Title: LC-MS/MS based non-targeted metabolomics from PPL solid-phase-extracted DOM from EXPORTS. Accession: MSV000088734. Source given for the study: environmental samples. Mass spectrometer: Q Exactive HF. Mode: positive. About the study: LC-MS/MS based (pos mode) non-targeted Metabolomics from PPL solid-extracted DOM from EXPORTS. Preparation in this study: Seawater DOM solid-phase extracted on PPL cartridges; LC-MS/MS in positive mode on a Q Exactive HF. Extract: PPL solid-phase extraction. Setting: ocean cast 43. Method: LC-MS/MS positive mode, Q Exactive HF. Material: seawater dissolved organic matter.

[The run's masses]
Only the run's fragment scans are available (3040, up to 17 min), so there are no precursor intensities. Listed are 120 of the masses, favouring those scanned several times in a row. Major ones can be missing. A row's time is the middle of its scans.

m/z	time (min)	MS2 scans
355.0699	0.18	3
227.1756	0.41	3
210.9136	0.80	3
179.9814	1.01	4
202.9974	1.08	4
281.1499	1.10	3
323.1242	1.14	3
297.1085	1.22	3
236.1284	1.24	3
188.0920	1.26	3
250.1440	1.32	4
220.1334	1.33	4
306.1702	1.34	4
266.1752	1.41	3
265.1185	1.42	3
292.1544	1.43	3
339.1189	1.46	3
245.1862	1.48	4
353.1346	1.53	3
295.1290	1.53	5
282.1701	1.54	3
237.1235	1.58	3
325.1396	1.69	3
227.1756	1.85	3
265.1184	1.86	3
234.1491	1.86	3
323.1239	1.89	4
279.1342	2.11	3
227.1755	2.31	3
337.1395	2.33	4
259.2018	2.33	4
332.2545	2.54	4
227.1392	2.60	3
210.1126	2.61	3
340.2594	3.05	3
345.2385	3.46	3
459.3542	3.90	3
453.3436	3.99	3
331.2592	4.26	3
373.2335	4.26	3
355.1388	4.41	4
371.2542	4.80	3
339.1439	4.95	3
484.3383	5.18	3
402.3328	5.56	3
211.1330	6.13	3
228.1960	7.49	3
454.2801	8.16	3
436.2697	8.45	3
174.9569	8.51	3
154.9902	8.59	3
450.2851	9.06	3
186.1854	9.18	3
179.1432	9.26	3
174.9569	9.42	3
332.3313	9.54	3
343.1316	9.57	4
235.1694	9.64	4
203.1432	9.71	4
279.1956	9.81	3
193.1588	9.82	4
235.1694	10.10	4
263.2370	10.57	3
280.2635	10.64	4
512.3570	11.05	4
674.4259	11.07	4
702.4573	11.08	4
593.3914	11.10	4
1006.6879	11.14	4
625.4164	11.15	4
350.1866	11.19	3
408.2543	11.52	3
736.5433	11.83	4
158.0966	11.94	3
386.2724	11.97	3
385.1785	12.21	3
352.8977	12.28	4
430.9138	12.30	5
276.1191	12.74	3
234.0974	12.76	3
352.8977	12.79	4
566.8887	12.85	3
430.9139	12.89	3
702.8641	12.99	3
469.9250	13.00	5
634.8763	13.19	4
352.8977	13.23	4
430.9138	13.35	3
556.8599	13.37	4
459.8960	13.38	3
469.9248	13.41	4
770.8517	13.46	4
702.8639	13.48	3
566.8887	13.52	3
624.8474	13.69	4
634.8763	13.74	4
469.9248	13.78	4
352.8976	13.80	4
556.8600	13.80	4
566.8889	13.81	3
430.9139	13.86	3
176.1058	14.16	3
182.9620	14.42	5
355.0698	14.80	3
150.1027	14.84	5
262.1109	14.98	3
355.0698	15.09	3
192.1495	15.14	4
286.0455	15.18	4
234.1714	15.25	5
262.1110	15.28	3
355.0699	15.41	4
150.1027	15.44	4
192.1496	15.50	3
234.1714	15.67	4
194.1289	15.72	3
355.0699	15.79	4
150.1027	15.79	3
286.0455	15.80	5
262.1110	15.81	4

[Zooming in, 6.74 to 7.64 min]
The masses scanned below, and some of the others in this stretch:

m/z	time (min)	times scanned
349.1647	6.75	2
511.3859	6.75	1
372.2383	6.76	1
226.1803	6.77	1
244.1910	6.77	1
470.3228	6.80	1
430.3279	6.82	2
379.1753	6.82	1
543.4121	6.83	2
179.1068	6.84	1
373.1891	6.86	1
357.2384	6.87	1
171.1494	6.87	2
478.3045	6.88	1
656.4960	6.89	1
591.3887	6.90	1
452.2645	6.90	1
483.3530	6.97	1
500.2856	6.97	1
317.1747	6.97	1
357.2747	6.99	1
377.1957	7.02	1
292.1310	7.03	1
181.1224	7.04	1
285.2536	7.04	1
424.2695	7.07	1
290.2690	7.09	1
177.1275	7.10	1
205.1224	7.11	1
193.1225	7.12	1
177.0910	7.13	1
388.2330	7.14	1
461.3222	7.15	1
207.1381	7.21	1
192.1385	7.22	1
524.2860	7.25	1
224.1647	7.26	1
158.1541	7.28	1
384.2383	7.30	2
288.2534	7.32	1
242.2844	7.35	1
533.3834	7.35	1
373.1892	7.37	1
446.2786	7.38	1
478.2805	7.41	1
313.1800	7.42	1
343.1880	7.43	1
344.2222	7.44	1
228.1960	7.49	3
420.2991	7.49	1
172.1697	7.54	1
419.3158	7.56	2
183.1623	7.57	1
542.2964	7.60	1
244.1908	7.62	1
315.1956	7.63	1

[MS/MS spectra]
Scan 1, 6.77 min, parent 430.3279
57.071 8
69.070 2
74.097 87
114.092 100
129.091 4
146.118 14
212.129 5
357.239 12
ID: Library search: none. Formula candidates: C22H44N3O5+, score 0.84. If right, neutral C22H43N3O5, [M+H]+. Under C22H44N3O5+: peaks explained: 357.239 C18H33N2O5+, 212.129 C11H18NO3+, 146.118 C7H16NO2+, 114.092 C6H12NO+, 74.097 C4H12N+, 57.071 C4H9+.

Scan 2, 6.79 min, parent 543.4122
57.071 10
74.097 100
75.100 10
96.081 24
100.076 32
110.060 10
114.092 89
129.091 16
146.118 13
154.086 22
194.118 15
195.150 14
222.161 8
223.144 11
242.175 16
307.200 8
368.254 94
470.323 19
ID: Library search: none. No formula scored well. Fragments with one fitting formula: 129.091 C7H13O2+, 114.092 C6H12NO+, 110.060 C6H8NO+, 100.076 C5H10NO+, 96.081 C6H10N+, 74.097 C4H12N+.

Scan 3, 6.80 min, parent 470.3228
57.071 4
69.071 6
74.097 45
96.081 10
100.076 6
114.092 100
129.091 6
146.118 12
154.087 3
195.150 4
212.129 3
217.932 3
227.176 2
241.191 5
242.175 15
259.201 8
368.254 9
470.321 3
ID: Best ion formula, uncertain: C24H44N3O6+. Estimated probability 0.55.
Peaks: 57.071 C4H9+; 69.071 C5H9+; 74.097 C4H12N+; 96.081 C6H10N+; 100.076 C5H10NO+; 114.092 C6H12NO+; 129.091 C7H13O2+; 146.118 C7H16NO2+; 241.191 C13H25N2O2+; 242.175 C13H24NO3+; 470.321 C24H44N3O6+ (precursor)

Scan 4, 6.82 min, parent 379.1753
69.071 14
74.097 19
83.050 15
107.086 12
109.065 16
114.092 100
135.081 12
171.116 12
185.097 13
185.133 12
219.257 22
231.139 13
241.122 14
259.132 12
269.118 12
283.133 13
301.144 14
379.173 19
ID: C20H27O7+; most likely C20H26O7 as [M+H]+. No structure assigned. Estimated probability 0.93.
Peaks: 69.071 C5H9+; 83.050 C5H7O+; 107.086 C8H11+; 109.065 C7H9O+; 135.081 C9H11O+; 185.097 C13H13O+ (loss of C7H14O6); 185.133 C14H17+ (loss of C6H10O7); 231.139 C15H19O2+ (loss of C5H8O5); 269.118 C17H17O3+; 283.133 C18H19O3+; 379.173 C20H27O7+ (precursor)
Ranked candidates for C20H26O7 [M+H]+: 15% Chaparrinone, CC1=CC(=O)C(O)C2(C)C1CC1OC(=O)CC3C(C)C(O)C4(O)OCC13C42; 5% CC12CCC3C(=CC4OC(=O)C5(C)C4C34CCC5(O)OC4)C1(O)OCC2O; 80% something else

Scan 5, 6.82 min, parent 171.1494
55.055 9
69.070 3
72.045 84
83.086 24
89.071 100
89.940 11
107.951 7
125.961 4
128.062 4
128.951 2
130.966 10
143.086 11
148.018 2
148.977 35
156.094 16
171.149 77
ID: [M+H]+ of C9H18N2O; best candidate, uncertain: 3-Cyclohexyl-1,1-dimethylurea, CN(C)C(=O)NC1CCCCC1. Estimated probability 0.55.
Peaks: 55.055 C4H7+ (loss of C5H12N2O); 72.045 C3H6NO+ (loss of C6H13N); 83.086 C6H11+ (loss of C3H8N2O); 89.071 C3H9N2O+ (loss of C6H10); 171.149 C9H19N2O+ (precursor)
Ranked candidates for C9H18N2O [M+H]+: 55% 3-Cyclohexyl-1,1-dimethylurea, CN(C)C(=O)NC1CCCCC1; 45% something else

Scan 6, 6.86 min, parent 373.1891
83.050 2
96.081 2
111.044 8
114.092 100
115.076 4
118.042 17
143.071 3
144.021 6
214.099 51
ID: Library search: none. No formula scored well. Fragments with one fitting formula: 114.092 C6H12NO+, 111.044 C6H7O2+.

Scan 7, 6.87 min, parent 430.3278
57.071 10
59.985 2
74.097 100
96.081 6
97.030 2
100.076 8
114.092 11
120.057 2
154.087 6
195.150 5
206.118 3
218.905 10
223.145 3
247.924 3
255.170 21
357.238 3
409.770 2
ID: Best ion formula, uncertain: C22H44N3O5+. Another ion of the same compound would help confirm this. Estimated probability 0.62.
Peaks: 57.071 C4H9+; 74.097 C4H12N+; 96.081 C6H10N+; 100.076 C5H10NO+; 114.092 C6H12NO+; 154.087 C8H12NO2+; 195.150 C11H19N2O+

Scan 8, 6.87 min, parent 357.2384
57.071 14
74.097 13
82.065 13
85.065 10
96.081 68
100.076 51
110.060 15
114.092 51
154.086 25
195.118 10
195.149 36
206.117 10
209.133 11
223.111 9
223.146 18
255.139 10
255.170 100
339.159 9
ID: C18H33N2O5+; most likely C18H32N2O5 as [M+H]+. No structure assigned. Estimated probability 0.92.
Peaks: 57.071 C4H9+; 74.097 C4H12N+; 82.065 C5H8N+; 85.065 C5H9O+; 96.081 C6H10N+; 100.076 C5H10NO+; 110.060 C6H8NO+; 114.092 C6H12NO+; 154.086 C8H12NO2+; 195.118 C15H15+; 195.149 C11H19N2O+ (loss of C7H14O4); 209.133 C16H17+

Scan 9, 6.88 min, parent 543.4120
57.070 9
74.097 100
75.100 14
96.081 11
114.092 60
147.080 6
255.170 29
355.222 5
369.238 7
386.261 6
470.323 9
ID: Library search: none. Formula candidates: C28H55N4O6+, score 0.12. Fragments with one fitting formula: 114.092 C6H12NO+, 96.081 C6H10N+, 74.097 C4H12N+, 57.070 C4H9+.

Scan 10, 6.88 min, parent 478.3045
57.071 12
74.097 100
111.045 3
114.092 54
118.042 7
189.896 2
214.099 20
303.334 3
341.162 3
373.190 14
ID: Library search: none. No formula scored well. Fragments with one fitting formula: 114.092 C6H12NO+, 74.097 C4H12N+, 57.071 C4H9+.

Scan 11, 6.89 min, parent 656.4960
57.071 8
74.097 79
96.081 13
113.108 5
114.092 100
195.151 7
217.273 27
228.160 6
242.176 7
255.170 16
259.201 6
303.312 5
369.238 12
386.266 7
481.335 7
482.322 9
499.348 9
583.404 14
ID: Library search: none. No formula scored well. Fragments with one fitting formula: 114.092 C6H12NO+, 113.108 C6H13N2+, 96.081 C6H10N+, 74.097 C4H12N+.

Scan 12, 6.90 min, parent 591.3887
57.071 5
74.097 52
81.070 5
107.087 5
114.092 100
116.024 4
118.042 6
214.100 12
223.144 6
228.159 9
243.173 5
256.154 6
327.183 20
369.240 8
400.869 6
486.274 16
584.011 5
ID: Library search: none. No formula scored well. Fragments with one fitting formula: 114.092 C6H12NO+, 81.070 C6H9+, 74.097 C4H12N+.

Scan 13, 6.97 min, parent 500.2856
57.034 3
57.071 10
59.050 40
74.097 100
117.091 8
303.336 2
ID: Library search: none. Formula candidates: C25H42NO9+, score 0.77. Under C25H42NO9+: peaks explained: 117.091 C6H13O2+, 59.050 C3H7O+, 57.071 C4H9+.

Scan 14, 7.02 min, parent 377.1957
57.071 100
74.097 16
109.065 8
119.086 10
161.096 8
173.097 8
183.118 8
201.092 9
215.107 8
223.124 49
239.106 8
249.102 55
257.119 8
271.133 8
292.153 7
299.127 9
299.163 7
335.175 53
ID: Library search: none. No formula scored well. Fragments with one fitting formula: 119.086 C9H11+, 109.065 C7H9O+, 74.097 C4H12N+.

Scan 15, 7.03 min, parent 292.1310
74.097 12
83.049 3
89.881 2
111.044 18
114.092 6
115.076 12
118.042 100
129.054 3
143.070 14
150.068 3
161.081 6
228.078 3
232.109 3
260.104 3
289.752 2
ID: Best ion formula, uncertain: C14H18N3O4+. Estimated probability 0.69.
Peaks: 74.097 C4H12N+; 111.044 C6H7O2+ (loss of C8H11N3O2); 114.092 C6H12NO+ (loss of C8H6N2O3); 115.076 C6H11O2+ (loss of C8H7N3O2); 118.042 C8H6O+•; 143.070 C7H11O3+ (loss of C7H7N3O); 161.081 C7H13O4+ (loss of C7H5N3)

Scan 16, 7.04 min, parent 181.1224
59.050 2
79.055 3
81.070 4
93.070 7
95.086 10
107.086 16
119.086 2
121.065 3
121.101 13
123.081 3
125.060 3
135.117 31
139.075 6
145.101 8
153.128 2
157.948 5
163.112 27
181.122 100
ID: Likely Dihydroactinidiolide, CC1(C)CCCC2(C)OC(=O)C=C12 (C11H16O2, [M+H]+). Estimated probability 0.83.
Peaks: 59.050 C3H7O+ (loss of C8H10O); 79.055 C6H7+ (loss of C5H10O2); 81.070 C6H9+ (loss of C5H8O2); 93.070 C7H9+ (loss of C4H8O2); 95.086 C7H11+ (loss of C4H6O2); 107.086 C8H11+ (loss of C3H6O2); 119.086 C9H11+ (loss of C2H6O2); 121.065 C8H9O+ (loss of C3H8O); 121.101 C9H13+ (loss of C2H4O2); 123.081 C8H11O+ (loss of C3H6O); 125.060 C7H9O2+ (loss of C4H8); 135.117 C10H15+ (loss of CH2O2); 139.075 C8H11O2+ (loss of C3H6); 145.101 C11H13+ (loss of 2 H2O); 153.128 C10H17O+ (loss of CO); 163.112 C11H15O+ (loss of H2O); 181.122 C11H17O2+ (precursor)
Ranked candidates for C11H16O2 [M+H]+: 83% Dihydroactinidiolide, CC1(C)CCCC2(C)OC(=O)C=C12; 17% something else

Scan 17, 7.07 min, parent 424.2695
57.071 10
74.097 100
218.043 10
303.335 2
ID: Best ion formula, uncertain: C23H38NO6+. Estimated probability 0.56.
Peaks: 57.071 C4H9+; 74.097 C4H12N+

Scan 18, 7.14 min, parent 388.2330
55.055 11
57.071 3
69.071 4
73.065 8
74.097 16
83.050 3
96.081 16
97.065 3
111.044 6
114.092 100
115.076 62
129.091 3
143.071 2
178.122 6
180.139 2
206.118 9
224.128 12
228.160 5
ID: C19H34NO7+; most likely C19H33NO7 as [M+H]+. No structure assigned. Estimated probability 0.88.
Peaks: 55.055 C4H7+; 73.065 C4H9O+; 74.097 C4H12N+; 96.081 C6H10N+; 111.044 C6H7O2+; 114.092 C6H12NO+; 115.076 C6H11O2+; 206.118 C12H16NO2+; 224.128 C12H18NO3+ (loss of C7H16O4); 228.160 C12H22NO3+ (loss of C7H12O4)

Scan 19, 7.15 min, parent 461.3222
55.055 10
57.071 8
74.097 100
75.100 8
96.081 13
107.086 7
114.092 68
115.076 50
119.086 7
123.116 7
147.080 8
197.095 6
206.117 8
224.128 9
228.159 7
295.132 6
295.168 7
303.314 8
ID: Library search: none. No formula scored well. Fragments with one fitting formula: 119.086 C9H11+, 115.076 C6H11O2+, 114.092 C6H12NO+, 107.086 C8H11+, 96.081 C6H10N+, 74.097 C4H12N+.

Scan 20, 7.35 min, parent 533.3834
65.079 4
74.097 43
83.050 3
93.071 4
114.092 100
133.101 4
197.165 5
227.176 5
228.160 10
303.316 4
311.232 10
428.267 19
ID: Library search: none. No formula scored well. Fragments with one fitting formula: 114.092 C6H12NO+, 74.097 C4H12N+.

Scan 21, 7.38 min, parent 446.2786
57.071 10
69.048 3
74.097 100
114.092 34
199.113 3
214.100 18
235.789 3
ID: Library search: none. No formula scored well. Fragments with one fitting formula: 114.092 C6H12NO+, 74.097 C4H12N+.

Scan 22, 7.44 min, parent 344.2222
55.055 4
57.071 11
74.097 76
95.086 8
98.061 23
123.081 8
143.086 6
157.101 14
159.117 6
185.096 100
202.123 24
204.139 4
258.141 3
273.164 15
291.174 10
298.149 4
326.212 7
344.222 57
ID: Best ion formula, uncertain: C21H30NO3+. Estimated probability 0.85.
Peaks: 57.071 C4H9+; 74.097 C4H12N+; 95.086 C7H11+; 98.061 C5H8NO+; 123.081 C8H11O+; 143.086 C11H11+; 157.101 C12H13+ (loss of C9H17NO3); 159.117 C12H15+ (loss of C9H15NO3); 185.096 C13H13O+ (loss of C8H17NO2); 202.123 C13H16NO+ (loss of C8H14O2); 326.212 C21H28NO2+ (loss of H2O); 344.222 C21H30NO3+ (precursor)

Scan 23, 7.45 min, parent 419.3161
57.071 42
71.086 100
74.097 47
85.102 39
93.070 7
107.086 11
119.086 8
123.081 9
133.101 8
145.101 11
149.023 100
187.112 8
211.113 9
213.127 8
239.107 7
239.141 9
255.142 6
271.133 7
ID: C26H43O4+; most likely C26H42O4 as [M+H]+. No structure assigned. Estimated probability 0.91. Class: Benzene and substituted derivatives.
Peaks: 57.071 C4H9+; 71.086 C5H11+; 85.102 C6H13+; 93.070 C7H9+; 107.086 C8H11+; 119.086 C9H11+; 123.081 C8H11O+; 133.101 C10H13+; 145.101 C11H13+; 149.023 C8H5O3+; 187.112 C13H15O+; 211.113 C15H15O+; 213.127 C15H17O+

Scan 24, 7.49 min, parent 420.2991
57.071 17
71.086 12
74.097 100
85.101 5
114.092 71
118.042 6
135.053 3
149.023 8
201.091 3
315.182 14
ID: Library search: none. No formula scored well. Fragments with one fitting formula: 149.023 C8H5O3+, 114.092 C6H12NO+, 74.097 C4H12N+, 71.086 C5H11+.

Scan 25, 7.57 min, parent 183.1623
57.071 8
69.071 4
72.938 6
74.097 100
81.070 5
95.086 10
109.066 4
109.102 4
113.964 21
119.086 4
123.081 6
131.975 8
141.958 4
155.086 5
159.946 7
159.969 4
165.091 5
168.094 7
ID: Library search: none. No formula scored well. Fragments with one fitting formula: 74.097 C4H12N+.

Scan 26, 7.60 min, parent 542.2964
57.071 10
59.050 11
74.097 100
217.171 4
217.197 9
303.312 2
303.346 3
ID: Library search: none. No formula scored well. Fragments with one fitting formula: 74.097 C4H12N+, 57.071 C4H9+.

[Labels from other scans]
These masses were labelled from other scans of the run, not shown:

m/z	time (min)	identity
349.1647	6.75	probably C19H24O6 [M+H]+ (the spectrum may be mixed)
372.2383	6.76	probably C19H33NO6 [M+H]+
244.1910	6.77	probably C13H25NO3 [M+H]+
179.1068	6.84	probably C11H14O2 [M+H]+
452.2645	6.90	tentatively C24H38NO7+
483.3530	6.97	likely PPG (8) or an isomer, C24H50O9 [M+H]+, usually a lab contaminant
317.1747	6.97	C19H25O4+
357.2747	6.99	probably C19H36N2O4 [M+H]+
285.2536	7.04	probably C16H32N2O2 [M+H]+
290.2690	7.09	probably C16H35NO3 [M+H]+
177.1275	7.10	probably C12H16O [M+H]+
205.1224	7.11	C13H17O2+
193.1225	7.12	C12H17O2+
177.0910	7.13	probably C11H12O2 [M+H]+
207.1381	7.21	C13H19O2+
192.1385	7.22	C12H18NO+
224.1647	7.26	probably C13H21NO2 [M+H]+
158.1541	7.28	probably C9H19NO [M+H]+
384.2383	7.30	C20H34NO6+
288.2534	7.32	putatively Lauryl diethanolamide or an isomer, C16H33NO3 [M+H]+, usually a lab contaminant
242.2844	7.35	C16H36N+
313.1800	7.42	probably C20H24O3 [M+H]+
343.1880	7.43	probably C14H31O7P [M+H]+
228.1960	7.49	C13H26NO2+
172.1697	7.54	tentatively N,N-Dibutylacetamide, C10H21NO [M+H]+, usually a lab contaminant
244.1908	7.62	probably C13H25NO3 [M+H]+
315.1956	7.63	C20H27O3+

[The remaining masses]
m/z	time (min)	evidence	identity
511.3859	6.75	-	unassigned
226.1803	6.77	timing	probably [M+H-H2O]+ of the molecule that gives 244.1910 (C13H25NO3)
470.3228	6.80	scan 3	tentatively C24H44N3O6+
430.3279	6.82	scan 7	tentatively C22H44N3O5+
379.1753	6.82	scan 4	probably C20H26O7 [M+H]+
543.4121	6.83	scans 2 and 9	unassigned
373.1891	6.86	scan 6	unassigned
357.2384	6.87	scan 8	probably C18H32N2O5 [M+H]+
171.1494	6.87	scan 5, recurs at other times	tentatively 3-Cyclohexyl-1,1-dimethylurea, C9H18N2O [M+H]+ (perhaps background, or a peak's tail)
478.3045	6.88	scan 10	unassigned
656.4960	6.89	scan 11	unassigned
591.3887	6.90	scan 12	unassigned
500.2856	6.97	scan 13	unassigned
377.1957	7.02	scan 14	unassigned
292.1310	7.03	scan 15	tentatively C14H18N3O4+
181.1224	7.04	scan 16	likely Dihydroactinidiolide, C11H16O2 [M+H]+
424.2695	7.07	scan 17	tentatively C23H38NO6+
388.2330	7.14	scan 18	probably C19H33NO7 [M+H]+
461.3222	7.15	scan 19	unassigned
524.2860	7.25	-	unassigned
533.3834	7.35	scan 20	unassigned
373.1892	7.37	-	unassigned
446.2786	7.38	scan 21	unassigned
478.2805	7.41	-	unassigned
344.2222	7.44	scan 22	tentatively C21H30NO3+
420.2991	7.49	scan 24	unassigned
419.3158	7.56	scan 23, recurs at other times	probably C26H42O4 [M+H]+ (perhaps background, or a peak's tail)
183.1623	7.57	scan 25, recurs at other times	unassigned (perhaps background, or a peak's tail)
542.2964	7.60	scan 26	unassigned

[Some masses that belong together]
- At 6.77 min, 2 masses probably come from one molecule, C13H25NO3: 244.1910 [M+H]+ and 226.1803 [M+H-H2O]+.